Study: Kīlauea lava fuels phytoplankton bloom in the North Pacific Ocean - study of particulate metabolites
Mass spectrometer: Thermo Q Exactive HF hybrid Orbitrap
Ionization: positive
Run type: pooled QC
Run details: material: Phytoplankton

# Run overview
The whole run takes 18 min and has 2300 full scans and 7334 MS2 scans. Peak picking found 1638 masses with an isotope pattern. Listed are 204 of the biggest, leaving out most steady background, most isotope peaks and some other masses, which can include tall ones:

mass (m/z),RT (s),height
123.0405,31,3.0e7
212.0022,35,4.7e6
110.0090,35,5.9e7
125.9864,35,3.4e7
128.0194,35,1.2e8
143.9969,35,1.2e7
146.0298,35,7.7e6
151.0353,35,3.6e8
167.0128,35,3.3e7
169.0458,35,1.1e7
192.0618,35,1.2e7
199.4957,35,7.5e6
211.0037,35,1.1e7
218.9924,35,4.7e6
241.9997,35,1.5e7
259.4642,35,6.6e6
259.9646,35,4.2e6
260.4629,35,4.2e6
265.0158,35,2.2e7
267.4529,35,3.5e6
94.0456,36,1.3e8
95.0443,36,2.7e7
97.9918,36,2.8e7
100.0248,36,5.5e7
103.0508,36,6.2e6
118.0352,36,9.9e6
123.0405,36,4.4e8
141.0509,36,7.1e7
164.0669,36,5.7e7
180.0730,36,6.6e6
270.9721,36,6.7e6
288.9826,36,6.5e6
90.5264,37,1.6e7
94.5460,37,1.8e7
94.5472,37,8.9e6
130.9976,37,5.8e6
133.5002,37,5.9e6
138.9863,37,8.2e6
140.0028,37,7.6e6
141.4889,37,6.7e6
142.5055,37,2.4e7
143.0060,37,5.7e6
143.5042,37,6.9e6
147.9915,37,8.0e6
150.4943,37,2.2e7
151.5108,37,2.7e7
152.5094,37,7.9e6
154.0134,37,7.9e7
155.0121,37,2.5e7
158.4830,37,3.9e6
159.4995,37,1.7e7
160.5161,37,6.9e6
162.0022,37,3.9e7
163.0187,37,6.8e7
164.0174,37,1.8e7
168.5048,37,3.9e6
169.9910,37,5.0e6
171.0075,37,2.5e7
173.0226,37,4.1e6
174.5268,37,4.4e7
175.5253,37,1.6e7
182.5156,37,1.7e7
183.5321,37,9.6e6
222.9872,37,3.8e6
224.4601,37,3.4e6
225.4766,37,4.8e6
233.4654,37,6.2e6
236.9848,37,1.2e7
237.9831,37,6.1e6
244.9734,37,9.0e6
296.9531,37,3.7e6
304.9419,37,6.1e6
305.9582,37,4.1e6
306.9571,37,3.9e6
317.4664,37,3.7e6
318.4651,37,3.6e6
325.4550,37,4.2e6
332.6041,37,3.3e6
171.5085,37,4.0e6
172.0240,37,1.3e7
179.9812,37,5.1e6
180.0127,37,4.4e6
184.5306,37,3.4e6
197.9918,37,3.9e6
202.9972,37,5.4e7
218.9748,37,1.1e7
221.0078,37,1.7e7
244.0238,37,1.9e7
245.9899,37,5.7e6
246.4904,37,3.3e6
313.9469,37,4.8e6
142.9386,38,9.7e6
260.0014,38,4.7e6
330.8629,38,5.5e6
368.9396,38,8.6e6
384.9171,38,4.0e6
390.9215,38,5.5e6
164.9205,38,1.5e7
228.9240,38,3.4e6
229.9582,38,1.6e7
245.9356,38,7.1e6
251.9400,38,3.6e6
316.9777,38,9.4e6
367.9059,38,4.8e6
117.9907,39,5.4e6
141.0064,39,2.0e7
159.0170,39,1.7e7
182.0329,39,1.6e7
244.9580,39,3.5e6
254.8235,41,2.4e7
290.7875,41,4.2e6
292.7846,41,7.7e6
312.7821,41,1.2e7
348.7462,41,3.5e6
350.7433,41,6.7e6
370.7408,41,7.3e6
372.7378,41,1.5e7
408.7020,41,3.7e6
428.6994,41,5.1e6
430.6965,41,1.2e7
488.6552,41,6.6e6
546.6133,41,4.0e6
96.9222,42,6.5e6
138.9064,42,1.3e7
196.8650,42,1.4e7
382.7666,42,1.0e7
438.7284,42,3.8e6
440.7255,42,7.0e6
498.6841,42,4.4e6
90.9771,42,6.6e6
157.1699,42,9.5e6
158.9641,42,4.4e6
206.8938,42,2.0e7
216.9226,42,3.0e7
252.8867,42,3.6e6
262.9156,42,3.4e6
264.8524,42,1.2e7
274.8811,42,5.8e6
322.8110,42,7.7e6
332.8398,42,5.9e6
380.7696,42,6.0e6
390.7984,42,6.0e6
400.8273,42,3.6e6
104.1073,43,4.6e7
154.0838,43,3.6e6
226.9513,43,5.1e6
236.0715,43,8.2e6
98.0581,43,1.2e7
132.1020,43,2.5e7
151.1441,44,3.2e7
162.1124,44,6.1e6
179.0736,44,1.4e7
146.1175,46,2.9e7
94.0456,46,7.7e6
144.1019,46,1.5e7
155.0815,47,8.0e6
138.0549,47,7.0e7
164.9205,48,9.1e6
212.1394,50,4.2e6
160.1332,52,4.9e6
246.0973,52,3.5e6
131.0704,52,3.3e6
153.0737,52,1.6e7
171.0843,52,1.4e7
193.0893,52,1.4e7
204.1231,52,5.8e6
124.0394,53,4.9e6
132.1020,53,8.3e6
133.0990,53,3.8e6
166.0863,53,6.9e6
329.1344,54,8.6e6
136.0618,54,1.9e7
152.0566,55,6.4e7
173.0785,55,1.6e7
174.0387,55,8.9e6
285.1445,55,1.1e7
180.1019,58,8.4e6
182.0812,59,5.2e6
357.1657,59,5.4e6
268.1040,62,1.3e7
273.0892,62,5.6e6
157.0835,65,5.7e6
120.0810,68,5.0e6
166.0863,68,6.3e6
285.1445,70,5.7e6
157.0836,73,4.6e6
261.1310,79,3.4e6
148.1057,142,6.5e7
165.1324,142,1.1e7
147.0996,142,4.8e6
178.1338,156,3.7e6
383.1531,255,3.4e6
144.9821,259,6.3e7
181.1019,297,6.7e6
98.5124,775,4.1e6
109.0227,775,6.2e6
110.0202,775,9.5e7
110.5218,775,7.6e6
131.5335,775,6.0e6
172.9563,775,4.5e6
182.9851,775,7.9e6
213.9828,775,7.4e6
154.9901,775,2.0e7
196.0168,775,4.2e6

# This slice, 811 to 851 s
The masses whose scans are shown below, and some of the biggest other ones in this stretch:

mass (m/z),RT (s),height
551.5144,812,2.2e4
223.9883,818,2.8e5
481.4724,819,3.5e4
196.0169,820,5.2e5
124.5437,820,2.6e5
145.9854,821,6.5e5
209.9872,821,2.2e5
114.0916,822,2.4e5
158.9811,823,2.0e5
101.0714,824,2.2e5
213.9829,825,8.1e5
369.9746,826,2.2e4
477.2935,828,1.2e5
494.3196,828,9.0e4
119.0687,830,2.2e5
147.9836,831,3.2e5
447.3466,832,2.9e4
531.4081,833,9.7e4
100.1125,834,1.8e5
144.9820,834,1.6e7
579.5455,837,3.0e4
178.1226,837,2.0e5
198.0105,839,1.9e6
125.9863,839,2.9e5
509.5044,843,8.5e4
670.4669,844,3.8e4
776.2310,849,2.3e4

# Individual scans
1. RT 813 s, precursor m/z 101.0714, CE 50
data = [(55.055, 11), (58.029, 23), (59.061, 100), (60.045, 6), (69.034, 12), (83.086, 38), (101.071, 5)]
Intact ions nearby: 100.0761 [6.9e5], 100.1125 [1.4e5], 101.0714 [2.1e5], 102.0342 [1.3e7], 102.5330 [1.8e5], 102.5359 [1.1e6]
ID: Ion C4H9N2O+, likely [M+H]+ of C4H8N2O; structure open. Likely class: Carboxylic acids and derivatives.
Structure candidates for C4H8N2O [M+H]+, most likely first: CC(=O)N(C)C=N (in silico) 20%; something else 80%
Fragment ions: 101.071: C4H9N2O+ precursor; 60.045: C2H6NO+; 59.061: C2H7N2+; 58.029: C2H4NO+

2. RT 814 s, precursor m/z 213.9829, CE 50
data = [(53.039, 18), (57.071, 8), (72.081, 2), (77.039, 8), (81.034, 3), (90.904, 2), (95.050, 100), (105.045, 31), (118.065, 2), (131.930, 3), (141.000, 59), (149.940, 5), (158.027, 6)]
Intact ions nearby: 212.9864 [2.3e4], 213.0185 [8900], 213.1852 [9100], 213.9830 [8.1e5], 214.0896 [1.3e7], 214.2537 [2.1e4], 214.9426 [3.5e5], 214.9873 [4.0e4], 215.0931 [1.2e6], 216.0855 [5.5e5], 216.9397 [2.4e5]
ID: Unknown. The spectrum may be mixed.

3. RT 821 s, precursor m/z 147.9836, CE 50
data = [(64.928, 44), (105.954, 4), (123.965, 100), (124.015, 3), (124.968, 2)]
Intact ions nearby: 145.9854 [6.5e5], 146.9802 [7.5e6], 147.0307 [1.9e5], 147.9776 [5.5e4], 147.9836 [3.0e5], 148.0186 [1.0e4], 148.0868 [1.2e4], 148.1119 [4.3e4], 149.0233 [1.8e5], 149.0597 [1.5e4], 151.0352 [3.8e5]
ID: Reads as inorganic or metal-containing ion.

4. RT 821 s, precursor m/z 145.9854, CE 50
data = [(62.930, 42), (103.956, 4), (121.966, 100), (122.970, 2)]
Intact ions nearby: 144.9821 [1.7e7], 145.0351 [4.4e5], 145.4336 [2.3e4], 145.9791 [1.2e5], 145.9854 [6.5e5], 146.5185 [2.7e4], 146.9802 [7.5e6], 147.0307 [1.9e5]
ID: Reads as inorganic or metal-containing ion.

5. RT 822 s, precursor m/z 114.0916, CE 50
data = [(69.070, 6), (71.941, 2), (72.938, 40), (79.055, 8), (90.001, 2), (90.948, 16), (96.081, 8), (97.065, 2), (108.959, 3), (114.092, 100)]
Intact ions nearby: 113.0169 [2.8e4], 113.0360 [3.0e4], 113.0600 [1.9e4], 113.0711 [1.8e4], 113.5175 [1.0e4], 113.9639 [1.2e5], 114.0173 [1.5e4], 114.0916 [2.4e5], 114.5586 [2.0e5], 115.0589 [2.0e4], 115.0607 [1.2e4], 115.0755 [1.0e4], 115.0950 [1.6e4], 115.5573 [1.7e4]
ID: Ion formula probably C6H12NO+. The spectrum may be mixed.

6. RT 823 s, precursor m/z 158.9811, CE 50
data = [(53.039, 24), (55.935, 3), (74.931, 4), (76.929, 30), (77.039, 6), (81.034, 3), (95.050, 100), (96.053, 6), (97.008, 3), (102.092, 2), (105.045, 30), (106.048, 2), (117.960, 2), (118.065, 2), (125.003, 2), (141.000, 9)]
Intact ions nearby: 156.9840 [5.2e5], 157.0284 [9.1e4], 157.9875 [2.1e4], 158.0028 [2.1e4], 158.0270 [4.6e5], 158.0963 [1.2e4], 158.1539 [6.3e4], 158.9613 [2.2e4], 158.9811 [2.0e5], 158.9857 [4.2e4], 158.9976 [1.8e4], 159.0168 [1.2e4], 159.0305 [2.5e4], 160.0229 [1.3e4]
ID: Unassigned.

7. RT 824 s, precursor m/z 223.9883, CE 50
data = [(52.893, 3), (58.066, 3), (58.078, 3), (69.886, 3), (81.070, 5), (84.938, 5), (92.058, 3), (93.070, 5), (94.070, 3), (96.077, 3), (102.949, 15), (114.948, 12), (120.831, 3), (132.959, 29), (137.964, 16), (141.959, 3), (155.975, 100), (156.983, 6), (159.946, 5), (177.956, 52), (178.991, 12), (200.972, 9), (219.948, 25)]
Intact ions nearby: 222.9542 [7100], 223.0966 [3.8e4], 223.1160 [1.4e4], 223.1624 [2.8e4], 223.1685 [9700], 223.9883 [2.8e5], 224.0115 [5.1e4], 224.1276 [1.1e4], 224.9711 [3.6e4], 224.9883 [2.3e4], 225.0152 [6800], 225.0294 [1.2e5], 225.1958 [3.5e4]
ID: Reads as inorganic or metal-containing ion.

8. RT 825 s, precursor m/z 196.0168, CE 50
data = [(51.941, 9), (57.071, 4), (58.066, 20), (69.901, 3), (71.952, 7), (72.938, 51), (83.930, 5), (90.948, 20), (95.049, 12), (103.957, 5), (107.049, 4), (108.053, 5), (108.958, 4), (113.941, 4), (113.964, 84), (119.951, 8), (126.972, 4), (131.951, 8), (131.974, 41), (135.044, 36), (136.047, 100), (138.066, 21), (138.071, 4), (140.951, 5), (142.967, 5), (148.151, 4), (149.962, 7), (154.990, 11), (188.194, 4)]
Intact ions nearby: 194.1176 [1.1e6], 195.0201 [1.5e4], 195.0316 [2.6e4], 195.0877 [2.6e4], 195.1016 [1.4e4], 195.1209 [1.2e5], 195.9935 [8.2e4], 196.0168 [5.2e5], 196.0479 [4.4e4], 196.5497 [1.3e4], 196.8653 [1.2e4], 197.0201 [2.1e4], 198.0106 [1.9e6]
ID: Reads as inorganic or metal-containing ion.

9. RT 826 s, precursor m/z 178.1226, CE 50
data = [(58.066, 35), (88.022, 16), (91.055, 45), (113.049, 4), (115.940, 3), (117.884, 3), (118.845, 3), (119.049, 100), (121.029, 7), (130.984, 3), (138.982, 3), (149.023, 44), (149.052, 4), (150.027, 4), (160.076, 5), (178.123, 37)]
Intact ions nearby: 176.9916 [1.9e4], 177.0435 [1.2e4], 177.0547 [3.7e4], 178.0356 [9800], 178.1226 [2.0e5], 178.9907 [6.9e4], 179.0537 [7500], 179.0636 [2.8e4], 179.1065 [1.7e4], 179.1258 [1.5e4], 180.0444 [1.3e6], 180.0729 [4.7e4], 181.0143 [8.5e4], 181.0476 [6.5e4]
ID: Ion formula probably C11H16NO+. This spectrum alone may not be enough to confirm it.
Structure candidates for C11H16NO [M]+, most likely first: trimethyl(phenacyl)azanium, C[N+](C)(C)CC(=O)c1ccccc1 28%; (2-formylphenyl)methyl-trimethylazanium, C[N+](C)(C)Cc1ccccc1C=O 17%; (3-formylphenyl)methyl-trimethylazanium, C[N+](C)(C)Cc1cccc(C=O)c1 5%; [(E)-2-(4-hydroxyphenyl)ethenyl]-trimethylazanium, C[N+](C)(C)C=Cc1ccc(O)cc1 4%; something else 46%
Fragment ions: 178.123: C11H16NO+ precursor; 119.049: C8H7O+; 91.055: C7H7+; 58.066: C3H8N+

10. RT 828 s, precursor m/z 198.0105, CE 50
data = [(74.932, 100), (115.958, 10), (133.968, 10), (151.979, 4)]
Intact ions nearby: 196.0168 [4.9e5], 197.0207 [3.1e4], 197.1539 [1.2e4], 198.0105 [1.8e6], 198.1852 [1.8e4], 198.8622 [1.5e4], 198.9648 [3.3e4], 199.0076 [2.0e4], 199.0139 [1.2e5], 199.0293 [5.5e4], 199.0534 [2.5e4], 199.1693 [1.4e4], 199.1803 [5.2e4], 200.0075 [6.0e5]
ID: Reads as inorganic or metal-containing ion.

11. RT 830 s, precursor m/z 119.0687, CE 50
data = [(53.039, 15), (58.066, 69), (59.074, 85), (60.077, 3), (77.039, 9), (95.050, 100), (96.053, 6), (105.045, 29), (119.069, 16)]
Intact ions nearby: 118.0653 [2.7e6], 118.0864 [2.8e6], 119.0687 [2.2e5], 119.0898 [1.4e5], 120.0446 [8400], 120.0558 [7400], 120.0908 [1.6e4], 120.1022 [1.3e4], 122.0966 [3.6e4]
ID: Ion formula C8H8N+; adduct and structure open. What was isolated is the M+1 isotope of that ion.

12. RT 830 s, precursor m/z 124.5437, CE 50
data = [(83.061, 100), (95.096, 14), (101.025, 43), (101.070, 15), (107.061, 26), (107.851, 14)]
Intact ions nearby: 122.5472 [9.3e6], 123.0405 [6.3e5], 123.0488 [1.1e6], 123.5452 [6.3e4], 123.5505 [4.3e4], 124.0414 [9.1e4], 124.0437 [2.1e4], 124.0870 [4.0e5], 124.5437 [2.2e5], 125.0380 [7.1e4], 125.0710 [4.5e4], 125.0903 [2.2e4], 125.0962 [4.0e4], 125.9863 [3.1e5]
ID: No annotation. The spectrum may be mixed.

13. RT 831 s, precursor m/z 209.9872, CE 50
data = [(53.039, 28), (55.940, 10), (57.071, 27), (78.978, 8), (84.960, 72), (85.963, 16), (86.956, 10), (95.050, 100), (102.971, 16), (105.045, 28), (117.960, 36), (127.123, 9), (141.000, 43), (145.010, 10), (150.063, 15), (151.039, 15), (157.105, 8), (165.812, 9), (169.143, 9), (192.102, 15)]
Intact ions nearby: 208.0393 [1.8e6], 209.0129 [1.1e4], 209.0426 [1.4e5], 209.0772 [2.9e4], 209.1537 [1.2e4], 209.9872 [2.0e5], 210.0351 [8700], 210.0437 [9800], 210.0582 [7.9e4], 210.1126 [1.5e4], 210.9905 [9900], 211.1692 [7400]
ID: Not annotated.

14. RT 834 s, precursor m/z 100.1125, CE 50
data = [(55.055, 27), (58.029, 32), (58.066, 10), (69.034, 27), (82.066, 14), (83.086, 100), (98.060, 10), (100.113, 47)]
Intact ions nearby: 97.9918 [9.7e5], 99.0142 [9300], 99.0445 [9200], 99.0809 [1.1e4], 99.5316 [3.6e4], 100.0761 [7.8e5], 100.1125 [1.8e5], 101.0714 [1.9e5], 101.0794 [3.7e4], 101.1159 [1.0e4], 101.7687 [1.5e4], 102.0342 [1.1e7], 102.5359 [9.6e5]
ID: [M+H]+ of C6H13N, probably Cyclohexylamine, NC1CCCCC1. Likely class: Organonitrogen compounds. The spectrum may be mixed.
Structure candidates for C6H13N [M+H]+, most likely first: Cyclohexylamine, NC1CCCCC1 81%; something else 19%
Fragment ions: 100.113: C6H14N+ precursor; 83.086: C6H11+; 58.066: C3H8N+; 55.055: C4H7+

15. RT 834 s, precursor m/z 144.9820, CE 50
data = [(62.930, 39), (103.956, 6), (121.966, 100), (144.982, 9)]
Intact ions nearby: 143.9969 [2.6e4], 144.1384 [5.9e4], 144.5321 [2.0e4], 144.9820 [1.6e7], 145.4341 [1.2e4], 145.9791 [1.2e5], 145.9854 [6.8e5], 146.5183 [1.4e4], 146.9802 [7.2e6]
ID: Reads as inorganic or metal-containing ion.

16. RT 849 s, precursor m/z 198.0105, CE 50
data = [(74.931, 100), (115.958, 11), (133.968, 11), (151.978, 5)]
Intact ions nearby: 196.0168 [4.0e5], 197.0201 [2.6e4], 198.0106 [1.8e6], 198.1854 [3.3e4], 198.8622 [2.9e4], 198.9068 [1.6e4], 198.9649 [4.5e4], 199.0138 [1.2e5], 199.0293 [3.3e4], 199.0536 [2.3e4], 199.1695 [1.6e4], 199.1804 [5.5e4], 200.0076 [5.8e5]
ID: Reads as inorganic or metal-containing ion.

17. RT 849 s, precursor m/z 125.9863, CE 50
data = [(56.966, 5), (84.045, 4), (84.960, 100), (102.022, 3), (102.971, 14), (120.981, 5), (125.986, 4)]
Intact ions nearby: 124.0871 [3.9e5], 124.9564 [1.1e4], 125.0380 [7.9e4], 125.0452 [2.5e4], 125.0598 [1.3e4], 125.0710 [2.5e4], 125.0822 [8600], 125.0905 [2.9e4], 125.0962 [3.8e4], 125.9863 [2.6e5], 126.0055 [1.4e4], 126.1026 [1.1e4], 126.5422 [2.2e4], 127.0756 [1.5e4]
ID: Likely calcium adduct ion: CaC3H4NO2+.

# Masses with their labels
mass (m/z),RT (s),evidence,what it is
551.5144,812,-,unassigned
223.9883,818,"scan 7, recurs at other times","probably an inorganic or metal-containing ion (perhaps background, or a peak's tail)"
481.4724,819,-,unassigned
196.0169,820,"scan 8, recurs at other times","probably an inorganic or metal-containing ion (perhaps background, or a peak's tail)"
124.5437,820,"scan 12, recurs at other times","unassigned (perhaps background, or a peak's tail)"
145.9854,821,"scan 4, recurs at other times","probably an inorganic or metal-containing ion (perhaps background, or a peak's tail)"
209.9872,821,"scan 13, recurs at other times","unassigned (perhaps background, or a peak's tail)"
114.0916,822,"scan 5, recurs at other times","tentatively C6H12NO+ (the spectrum may be mixed) (perhaps background, or a peak's tail)"
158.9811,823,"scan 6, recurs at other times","unassigned (perhaps background, or a peak's tail)"
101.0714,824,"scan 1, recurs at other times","probably C4H8N2O [M+H]+ (perhaps background, or a peak's tail)"
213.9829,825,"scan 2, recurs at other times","unassigned (perhaps background, or a peak's tail)"
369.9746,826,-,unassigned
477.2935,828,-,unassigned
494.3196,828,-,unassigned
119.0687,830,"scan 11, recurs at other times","perhaps an isotope peak of C8H8N+ (perhaps background, or a peak's tail)"
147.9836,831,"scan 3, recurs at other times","probably an inorganic or metal-containing ion (perhaps background, or a peak's tail)"
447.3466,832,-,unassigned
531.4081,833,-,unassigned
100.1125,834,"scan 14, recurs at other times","likely Cyclohexylamine, C6H13N [M+H]+ (the spectrum may be mixed), usually a lab contaminant (perhaps background, or a peak's tail)"
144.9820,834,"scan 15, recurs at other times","probably an inorganic or metal-containing ion (perhaps background, or a peak's tail)"
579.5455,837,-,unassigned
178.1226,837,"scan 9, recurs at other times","tentatively C11H16NO+ (perhaps background, or a peak's tail)"
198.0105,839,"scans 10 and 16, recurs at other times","probably an inorganic or metal-containing ion (perhaps background, or a peak's tail)"
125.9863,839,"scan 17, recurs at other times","probably a calcium adduct ion (perhaps background, or a peak's tail)"
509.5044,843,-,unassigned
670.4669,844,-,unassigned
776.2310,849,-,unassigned